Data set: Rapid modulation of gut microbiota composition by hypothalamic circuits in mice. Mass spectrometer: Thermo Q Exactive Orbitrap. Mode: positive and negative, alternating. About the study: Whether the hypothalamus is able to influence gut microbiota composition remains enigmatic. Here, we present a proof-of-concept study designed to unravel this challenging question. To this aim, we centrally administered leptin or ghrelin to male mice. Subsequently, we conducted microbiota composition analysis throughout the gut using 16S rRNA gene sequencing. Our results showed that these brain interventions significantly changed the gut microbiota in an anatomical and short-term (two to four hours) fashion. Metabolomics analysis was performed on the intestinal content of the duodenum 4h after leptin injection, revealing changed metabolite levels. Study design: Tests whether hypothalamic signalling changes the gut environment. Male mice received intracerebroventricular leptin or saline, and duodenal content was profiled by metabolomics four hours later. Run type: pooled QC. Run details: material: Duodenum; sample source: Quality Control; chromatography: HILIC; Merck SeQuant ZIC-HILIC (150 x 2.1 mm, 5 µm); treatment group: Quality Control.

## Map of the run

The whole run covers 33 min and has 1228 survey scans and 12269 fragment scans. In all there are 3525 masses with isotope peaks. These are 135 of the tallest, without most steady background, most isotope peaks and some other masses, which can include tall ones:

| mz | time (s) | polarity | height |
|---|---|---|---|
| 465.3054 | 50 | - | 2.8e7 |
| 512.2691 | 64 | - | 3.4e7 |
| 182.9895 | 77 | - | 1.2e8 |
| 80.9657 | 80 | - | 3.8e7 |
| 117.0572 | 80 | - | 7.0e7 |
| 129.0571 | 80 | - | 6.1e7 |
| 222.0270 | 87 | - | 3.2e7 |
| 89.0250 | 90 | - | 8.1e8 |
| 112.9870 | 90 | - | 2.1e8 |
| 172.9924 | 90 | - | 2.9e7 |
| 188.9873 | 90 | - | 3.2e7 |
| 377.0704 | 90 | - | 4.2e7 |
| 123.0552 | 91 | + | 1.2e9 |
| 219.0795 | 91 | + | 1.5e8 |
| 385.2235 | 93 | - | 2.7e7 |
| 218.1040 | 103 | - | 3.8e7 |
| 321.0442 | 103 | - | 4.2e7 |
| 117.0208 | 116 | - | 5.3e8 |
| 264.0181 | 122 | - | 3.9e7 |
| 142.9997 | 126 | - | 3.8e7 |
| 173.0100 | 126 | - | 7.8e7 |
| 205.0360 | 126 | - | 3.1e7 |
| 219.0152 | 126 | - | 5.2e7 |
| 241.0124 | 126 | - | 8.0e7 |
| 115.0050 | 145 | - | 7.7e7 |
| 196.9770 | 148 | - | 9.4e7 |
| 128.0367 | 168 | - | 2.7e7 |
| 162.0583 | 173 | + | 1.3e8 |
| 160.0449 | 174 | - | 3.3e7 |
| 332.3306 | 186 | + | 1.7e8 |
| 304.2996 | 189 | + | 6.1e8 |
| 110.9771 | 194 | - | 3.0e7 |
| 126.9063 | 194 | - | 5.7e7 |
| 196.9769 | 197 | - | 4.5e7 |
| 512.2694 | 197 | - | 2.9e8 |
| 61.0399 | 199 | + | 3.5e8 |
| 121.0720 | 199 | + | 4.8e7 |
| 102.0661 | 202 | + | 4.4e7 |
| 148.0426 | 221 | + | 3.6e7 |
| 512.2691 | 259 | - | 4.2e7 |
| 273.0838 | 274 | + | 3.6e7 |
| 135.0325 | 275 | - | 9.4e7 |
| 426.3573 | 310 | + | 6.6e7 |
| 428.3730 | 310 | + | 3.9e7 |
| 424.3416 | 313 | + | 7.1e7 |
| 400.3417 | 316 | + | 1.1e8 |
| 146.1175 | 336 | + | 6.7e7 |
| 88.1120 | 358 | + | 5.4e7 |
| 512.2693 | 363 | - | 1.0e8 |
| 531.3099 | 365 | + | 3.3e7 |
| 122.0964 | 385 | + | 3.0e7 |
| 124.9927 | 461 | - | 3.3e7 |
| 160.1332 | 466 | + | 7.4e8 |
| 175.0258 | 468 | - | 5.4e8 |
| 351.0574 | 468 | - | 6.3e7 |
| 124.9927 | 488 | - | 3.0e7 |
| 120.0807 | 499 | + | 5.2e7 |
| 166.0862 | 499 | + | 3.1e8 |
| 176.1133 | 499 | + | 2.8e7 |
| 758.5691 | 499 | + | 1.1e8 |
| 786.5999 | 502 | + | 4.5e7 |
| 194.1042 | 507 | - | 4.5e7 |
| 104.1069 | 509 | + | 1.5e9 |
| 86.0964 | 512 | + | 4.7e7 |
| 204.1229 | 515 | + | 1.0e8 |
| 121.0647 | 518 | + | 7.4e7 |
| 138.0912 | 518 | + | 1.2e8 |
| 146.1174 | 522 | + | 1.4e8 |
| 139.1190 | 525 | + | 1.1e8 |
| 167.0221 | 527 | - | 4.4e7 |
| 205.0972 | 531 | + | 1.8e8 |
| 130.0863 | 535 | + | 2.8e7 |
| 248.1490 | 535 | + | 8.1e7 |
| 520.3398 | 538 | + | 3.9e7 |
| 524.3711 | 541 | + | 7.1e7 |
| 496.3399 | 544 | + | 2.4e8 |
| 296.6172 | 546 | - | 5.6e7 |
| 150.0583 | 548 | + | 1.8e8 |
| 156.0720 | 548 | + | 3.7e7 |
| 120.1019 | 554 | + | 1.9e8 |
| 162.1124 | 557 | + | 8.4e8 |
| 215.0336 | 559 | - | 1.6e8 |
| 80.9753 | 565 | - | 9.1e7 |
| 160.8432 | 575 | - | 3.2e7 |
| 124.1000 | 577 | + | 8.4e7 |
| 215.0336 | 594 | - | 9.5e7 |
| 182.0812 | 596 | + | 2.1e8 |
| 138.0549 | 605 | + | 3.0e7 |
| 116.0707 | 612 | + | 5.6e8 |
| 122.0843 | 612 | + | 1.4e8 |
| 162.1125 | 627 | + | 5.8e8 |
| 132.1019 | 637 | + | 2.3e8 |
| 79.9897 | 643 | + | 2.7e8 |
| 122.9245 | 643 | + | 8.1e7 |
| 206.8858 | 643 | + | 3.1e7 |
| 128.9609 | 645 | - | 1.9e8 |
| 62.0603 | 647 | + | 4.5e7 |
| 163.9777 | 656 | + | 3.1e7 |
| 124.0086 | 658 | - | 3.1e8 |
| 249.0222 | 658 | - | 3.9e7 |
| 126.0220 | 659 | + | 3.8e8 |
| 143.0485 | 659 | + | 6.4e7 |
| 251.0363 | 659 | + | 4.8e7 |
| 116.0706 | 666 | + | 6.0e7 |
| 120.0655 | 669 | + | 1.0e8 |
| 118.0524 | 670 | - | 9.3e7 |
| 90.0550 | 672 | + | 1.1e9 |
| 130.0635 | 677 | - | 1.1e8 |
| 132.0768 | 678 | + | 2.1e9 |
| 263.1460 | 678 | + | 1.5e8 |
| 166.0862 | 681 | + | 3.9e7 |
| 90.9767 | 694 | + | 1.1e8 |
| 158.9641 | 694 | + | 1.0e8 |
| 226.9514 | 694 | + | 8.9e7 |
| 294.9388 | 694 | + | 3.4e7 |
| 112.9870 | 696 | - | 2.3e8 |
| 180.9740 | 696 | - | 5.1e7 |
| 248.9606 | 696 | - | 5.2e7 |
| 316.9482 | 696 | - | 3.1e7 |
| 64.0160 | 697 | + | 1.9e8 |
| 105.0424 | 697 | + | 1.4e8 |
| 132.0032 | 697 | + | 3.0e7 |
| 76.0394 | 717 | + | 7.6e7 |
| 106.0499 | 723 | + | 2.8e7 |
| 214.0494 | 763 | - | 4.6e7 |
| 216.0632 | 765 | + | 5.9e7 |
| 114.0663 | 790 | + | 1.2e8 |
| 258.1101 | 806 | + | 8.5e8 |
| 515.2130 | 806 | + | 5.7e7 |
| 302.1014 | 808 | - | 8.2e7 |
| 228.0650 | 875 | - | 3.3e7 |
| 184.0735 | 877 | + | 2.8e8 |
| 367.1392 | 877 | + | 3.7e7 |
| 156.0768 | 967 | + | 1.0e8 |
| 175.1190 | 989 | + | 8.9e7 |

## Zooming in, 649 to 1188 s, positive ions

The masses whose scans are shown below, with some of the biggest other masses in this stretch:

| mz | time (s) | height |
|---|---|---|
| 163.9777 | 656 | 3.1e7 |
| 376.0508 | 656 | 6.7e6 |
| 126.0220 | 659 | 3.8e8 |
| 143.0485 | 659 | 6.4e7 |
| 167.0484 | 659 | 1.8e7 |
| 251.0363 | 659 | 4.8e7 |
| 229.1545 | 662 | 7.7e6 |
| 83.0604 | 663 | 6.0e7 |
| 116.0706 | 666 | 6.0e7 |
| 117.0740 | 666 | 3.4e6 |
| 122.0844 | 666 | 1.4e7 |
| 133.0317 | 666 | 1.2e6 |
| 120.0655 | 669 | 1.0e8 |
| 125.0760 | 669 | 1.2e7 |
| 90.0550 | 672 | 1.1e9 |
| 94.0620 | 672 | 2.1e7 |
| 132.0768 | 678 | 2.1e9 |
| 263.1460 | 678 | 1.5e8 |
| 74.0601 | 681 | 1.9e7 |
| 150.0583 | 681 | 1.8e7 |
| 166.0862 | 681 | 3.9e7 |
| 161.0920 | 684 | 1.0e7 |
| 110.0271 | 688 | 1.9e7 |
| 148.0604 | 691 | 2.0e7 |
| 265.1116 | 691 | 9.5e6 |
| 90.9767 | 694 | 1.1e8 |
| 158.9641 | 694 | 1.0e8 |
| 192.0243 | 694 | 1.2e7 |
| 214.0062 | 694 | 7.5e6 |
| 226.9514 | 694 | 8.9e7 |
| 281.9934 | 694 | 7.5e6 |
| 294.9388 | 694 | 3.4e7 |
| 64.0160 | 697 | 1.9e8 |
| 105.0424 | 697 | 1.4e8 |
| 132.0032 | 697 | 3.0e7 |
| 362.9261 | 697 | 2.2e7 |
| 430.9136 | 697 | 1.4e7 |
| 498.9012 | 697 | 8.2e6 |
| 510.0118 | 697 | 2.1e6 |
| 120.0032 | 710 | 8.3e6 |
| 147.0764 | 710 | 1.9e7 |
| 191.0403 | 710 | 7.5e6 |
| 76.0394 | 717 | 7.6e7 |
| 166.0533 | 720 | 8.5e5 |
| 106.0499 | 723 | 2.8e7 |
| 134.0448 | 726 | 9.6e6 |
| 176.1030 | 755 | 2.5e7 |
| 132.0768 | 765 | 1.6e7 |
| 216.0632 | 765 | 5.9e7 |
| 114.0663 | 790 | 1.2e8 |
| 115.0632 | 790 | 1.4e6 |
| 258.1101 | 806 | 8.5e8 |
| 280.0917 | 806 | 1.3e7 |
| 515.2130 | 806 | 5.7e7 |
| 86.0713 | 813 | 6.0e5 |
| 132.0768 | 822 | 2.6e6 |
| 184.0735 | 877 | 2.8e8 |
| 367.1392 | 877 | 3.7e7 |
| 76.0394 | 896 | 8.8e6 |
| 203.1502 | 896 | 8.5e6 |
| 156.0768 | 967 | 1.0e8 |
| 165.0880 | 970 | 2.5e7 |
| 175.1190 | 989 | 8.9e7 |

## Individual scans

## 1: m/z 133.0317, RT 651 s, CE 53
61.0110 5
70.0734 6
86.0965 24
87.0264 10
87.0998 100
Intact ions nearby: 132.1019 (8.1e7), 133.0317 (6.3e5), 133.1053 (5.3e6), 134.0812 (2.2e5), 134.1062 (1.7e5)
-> No confident formula. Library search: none. The spectrum may be mixed.

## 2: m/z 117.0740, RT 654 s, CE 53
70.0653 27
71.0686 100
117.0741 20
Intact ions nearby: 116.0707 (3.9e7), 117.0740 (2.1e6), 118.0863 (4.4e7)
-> The ion is C5H10NO2+. The selected precursor is its M+1 isotope peak.

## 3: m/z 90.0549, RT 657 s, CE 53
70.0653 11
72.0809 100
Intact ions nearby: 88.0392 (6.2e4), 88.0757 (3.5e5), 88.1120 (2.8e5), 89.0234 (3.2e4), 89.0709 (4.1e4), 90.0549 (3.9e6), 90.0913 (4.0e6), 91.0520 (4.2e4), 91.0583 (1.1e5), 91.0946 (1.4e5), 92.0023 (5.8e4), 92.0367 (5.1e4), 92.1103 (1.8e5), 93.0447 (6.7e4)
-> The ion is C3H8NO2+. Some main peaks are unassigned, so the spectrum may be mixed. The spectrum may be mixed.

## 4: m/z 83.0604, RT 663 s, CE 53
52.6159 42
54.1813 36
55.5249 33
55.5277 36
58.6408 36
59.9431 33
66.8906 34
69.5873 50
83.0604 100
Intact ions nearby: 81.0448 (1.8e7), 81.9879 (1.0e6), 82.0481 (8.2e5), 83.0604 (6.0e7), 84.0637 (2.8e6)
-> The ion is C4H7N2+. This scan alone may not settle the call. Some main peaks are unassigned, so the spectrum may be mixed.

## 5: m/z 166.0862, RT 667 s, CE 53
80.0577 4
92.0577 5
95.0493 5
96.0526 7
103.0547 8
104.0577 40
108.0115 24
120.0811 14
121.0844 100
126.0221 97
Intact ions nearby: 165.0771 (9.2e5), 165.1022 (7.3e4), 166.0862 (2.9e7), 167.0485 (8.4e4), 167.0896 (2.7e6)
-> The ion is C9H12NO2+. Some main peaks are unassigned, so the spectrum may be mixed.

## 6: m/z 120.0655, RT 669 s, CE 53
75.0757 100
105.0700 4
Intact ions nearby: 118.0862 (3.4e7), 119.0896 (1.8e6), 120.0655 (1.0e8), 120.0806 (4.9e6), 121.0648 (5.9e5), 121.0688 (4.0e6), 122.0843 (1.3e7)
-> Tentative composition C4H10NO3+. Some main peaks are unassigned, so the spectrum may be mixed.

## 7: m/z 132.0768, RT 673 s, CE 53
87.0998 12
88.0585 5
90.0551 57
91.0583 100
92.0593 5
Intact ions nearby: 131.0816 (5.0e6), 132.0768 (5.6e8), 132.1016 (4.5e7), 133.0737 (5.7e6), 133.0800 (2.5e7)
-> The ion is C4H10N3O2+. Some main peaks are unassigned, so the spectrum may be mixed.

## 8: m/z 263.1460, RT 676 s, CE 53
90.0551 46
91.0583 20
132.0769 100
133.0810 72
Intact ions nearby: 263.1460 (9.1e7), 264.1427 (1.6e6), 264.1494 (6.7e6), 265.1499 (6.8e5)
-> Tentative composition C8H19N6O4+. Estimated probability 0.86. Likely class: Carboxylic acids and derivatives.
Peak assignments:
- 90.0551: C3H8NO2+
- 132.0769: C4H10N3O2+

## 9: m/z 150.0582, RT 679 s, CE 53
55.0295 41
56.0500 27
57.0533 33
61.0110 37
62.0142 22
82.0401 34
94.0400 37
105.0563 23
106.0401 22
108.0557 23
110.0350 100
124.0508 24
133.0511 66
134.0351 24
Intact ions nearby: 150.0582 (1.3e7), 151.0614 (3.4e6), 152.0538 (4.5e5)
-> Fragments with one fitting formula: 56.0500 C3H6N+. No confident formula. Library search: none.

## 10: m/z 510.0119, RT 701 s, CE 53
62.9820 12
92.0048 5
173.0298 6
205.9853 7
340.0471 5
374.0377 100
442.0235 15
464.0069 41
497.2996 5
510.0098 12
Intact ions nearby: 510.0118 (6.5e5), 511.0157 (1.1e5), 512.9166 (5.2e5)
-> Precursor loses CH2O2 to 464.0069. Ranked ion formulas (unconfirmed): C15H16N3O13S2+ 0.18. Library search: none.

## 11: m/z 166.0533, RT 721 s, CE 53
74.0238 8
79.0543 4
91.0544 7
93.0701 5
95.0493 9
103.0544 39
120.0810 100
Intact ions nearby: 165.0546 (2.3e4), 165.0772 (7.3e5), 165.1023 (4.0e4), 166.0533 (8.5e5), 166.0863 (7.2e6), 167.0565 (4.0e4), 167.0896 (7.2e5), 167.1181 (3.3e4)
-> Tentative composition C5H12NO3S+. Some main peaks are unassigned, so the spectrum may be mixed. The spectrum may be mixed.

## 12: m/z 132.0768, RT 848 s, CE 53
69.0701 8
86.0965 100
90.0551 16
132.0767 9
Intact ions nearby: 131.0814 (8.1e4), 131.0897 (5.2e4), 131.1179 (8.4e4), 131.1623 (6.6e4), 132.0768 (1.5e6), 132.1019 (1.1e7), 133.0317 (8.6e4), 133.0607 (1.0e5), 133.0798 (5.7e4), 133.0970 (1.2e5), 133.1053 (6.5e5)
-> The ion is C4H10N3O2+. Some main peaks are unassigned, so the spectrum may be mixed. The spectrum may be mixed.

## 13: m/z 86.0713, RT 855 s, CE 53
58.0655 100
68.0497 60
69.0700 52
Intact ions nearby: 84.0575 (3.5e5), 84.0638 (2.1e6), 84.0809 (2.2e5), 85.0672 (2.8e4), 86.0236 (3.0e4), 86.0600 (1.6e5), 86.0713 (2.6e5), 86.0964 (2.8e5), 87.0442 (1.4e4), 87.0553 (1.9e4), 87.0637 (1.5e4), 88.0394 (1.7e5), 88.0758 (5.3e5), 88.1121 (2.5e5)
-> The ion is C3H8N3+. This scan alone may not settle the call. The spectrum may be mixed.

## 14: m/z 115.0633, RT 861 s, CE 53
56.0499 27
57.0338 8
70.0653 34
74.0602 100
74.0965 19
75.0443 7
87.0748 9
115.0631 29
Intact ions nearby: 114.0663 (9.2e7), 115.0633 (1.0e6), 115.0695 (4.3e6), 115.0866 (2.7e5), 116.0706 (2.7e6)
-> Fragments with one fitting formula: 75.0443 C3H7O2+, 74.0602 C3H8NO+, 70.0653 C4H8N+, 57.0338 C3H5O+, 56.0499 C3H6N+. No confident formula. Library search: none. The spectrum may be mixed.

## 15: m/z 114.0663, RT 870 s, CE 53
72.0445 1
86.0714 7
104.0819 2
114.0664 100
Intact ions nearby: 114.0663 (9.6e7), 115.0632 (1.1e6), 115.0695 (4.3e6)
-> [M+H]+ of C4H7N3O, probably Creatinine, CN1CC(=O)NC1=N. Estimated probability 0.71.
Possible structures (probability):
- Creatinine, CN1CC(=O)NC1=N as [M+H]+ (71%)
- Creatine, CN(CC(=O)O)C(=N)N as [M+H-H2O]+ (5%)
- something else (24%)
Peak assignments:
- 72.0445: C3H6NO+ (CH2N2 lost)
- 86.0714: C3H8N3+ (CO lost)
- 114.0664: C4H8N3O+ (precursor)

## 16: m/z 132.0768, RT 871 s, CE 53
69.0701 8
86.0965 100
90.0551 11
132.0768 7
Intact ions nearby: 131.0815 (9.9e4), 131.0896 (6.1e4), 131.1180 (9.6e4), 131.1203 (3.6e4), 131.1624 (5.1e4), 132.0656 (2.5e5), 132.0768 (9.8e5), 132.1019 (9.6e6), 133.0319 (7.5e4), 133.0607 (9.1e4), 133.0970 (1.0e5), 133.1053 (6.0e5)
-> The ion is C4H10N3O2+. Some main peaks are unassigned, so the spectrum may be mixed. The spectrum may be mixed.

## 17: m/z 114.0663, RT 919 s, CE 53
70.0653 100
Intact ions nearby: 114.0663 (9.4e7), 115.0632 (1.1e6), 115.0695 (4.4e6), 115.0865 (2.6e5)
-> C4H8N3O+; most likely C4H7N3O as [M+H]+. No structure assigned.

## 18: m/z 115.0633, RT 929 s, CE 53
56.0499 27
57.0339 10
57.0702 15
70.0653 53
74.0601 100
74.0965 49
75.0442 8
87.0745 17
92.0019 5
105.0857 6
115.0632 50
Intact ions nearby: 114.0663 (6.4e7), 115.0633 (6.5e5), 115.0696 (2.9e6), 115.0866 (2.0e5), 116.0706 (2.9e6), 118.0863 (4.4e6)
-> Fragments with one fitting formula: 75.0442 C3H7O2+, 74.0601 C3H8NO+, 70.0653 C4H8N+, 57.0702 C4H9+, 57.0339 C3H5O+, 56.0499 C3H6N+. No confident formula. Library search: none. The spectrum may be mixed.

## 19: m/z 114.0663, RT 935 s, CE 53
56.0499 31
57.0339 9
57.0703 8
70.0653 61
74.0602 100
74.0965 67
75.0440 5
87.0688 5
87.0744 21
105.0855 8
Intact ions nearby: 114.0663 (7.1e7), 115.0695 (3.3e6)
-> The ion is C4H8N3O+. This scan alone may not settle the call.

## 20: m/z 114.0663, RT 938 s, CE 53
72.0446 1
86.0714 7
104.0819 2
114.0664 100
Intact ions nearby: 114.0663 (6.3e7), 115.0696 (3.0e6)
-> [M+H]+ of C4H7N3O, probably Creatinine, CN1CC(=O)NC1=N. Estimated probability 0.71.
Possible structures (probability):
- Creatinine, CN1CC(=O)NC1=N as [M+H]+ (71%)
- Creatine, CN(CC(=O)O)C(=N)N as [M+H-H2O]+ (5%)
- something else (24%)
Peak assignments:
- 72.0446: C3H6NO+ (CH2N2 lost)
- 86.0714: C3H8N3+ (CO lost)
- 114.0664: C4H8N3O+ (precursor)

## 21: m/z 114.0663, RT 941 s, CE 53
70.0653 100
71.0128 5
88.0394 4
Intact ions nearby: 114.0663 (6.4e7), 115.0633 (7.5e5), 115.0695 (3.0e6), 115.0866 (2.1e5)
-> C4H8N3O+; most likely C4H7N3O as [M+H]+. No structure assigned.

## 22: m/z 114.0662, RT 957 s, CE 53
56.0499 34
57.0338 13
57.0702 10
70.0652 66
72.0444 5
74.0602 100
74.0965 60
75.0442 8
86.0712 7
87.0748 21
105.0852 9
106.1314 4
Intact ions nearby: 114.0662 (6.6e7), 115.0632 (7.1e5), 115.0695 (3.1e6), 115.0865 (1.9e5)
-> The ion is C4H8N3O+. This scan alone may not settle the call.

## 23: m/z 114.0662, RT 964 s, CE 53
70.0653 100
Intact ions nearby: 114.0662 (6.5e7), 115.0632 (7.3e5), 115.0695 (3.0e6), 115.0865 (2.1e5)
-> The ion is C4H8N3O+.

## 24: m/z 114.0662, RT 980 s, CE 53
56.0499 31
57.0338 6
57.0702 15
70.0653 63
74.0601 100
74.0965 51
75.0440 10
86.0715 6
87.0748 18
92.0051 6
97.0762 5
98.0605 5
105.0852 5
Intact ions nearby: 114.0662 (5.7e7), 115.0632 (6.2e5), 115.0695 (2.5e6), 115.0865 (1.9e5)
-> The ion is C4H8N3O+. This scan alone may not settle the call.

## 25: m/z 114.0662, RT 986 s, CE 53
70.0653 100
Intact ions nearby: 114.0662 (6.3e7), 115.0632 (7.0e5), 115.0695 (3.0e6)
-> The ion is C4H8N3O+.

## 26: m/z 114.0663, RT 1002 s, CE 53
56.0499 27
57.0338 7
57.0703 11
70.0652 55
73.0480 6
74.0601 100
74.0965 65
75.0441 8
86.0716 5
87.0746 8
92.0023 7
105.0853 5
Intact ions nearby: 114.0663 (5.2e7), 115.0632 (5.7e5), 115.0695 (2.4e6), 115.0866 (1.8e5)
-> The ion is C4H8N3O+. This scan alone may not settle the call.

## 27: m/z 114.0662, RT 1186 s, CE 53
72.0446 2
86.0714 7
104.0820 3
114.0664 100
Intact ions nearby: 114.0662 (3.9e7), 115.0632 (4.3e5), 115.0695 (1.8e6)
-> [M+H]+ of C4H7N3O, probably Creatinine, CN1CC(=O)NC1=N. Estimated probability 0.71.
Possible structures (probability):
- Creatinine, CN1CC(=O)NC1=N as [M+H]+ (71%)
- Creatine, CN(CC(=O)O)C(=N)N as [M+H-H2O]+ (5%)
- something else (24%)
Peak assignments:
- 72.0446: C3H6NO+ (CH2N2 lost)
- 86.0714: C3H8N3+ (CO lost)
- 114.0664: C4H8N3O+ (precursor)

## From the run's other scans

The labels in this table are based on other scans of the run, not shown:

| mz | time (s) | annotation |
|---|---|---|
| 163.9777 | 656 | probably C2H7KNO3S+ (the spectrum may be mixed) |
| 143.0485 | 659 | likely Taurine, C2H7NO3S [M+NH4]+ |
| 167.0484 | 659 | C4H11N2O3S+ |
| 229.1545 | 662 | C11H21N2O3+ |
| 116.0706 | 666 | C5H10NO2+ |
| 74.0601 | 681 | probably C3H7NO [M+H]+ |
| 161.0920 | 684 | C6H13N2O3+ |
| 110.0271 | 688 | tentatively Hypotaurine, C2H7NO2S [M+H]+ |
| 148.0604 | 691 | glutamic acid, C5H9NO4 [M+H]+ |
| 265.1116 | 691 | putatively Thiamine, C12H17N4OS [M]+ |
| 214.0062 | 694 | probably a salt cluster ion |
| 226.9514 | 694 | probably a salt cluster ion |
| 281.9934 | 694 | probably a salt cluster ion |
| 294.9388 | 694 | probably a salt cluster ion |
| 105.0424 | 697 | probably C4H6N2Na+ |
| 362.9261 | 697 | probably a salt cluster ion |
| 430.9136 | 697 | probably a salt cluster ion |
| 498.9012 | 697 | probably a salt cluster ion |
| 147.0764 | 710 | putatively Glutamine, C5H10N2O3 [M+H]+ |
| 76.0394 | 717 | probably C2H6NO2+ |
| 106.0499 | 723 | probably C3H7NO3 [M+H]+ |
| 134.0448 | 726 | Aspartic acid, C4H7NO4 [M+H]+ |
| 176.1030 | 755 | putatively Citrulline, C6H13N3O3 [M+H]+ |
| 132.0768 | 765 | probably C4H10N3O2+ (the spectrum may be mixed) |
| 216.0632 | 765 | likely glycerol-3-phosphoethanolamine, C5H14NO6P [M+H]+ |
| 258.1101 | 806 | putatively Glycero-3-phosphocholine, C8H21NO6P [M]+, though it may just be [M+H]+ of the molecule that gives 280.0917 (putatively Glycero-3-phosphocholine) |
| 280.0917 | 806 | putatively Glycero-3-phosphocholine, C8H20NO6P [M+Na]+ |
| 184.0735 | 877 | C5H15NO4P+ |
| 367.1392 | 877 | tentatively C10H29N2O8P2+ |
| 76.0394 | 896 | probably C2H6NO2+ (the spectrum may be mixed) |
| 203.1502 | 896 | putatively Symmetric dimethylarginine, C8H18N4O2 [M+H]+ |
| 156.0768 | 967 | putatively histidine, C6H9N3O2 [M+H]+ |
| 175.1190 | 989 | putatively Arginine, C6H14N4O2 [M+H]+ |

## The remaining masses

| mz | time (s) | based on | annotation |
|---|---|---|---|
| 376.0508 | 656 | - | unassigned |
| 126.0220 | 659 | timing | probably [M+H]+ of the molecule that gives 143.0485 (likely Taurine) |
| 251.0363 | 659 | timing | probably [2M+H]+ of the molecule that gives 143.0485 (likely Taurine) |
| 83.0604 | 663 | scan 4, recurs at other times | probably C4H7N2+ (the spectrum may be mixed) (perhaps background, or a peak's tail) |
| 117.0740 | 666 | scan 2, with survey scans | probably an isotope peak of 116.0706 |
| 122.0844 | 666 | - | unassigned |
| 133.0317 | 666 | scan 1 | unassigned |
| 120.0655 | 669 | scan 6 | tentatively C4H10NO3+ (the spectrum may be mixed) |
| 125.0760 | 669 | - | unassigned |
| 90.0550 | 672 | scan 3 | probably C3H8NO2+ (the spectrum may be mixed) |
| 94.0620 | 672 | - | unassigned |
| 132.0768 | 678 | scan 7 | probably C4H10N3O2+ (the spectrum may be mixed) |
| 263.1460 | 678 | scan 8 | tentatively C8H19N6O4+ |
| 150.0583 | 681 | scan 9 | unassigned |
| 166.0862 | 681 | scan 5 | probably C9H12NO2+ (the spectrum may be mixed) |
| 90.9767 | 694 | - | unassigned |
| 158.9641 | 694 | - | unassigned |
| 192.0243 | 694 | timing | probably [M+2Na-H]+ of the molecule that gives 148.0604 (glutamic acid) |
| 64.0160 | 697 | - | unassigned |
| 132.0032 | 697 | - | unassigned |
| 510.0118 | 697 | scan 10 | unassigned |
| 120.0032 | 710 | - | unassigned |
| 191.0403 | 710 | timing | probably [M+2Na-H]+ of the molecule that gives 147.0764 (putatively Glutamine) |
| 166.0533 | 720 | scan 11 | tentatively C5H12NO3S+ (the spectrum may be mixed) |
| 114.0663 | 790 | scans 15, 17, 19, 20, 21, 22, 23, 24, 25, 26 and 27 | likely Creatinine, C4H7N3O [M+H]+ |
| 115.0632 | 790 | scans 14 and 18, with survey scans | probably an isotope peak of 114.0663 |
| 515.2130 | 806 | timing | probably [2M+H]+ of the molecule that gives 280.0917 (putatively Glycero-3-phosphocholine) |
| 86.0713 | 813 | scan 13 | probably C3H8N3+ (the spectrum may be mixed) |
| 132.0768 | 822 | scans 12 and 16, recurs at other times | probably C4H10N3O2+ (the spectrum may be mixed) (perhaps background, or a peak's tail) |
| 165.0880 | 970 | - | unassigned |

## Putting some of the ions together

- At 659 s, 3 masses probably come from one molecule, likely Taurine (C2H7NO3S): 143.0485 [M+NH4]+, 126.0220 [M+H]+ and 251.0363 [2M+H]+.
- At 691 s, 2 masses probably come from one molecule, glutamic acid (C5H9NO4): 148.0604 [M+H]+ and 192.0243 [M+2Na-H]+.
- At 710 s, 2 masses probably come from one molecule, putatively Glutamine (C5H10N2O3): 147.0764 [M+H]+ and 191.0403 [M+2Na-H]+.
- At 806 s, 2 masses probably come from one molecule, putatively Glycero-3-phosphocholine (C8H20NO6P): 280.0917 [M+Na]+ and 515.2130 [2M+H]+.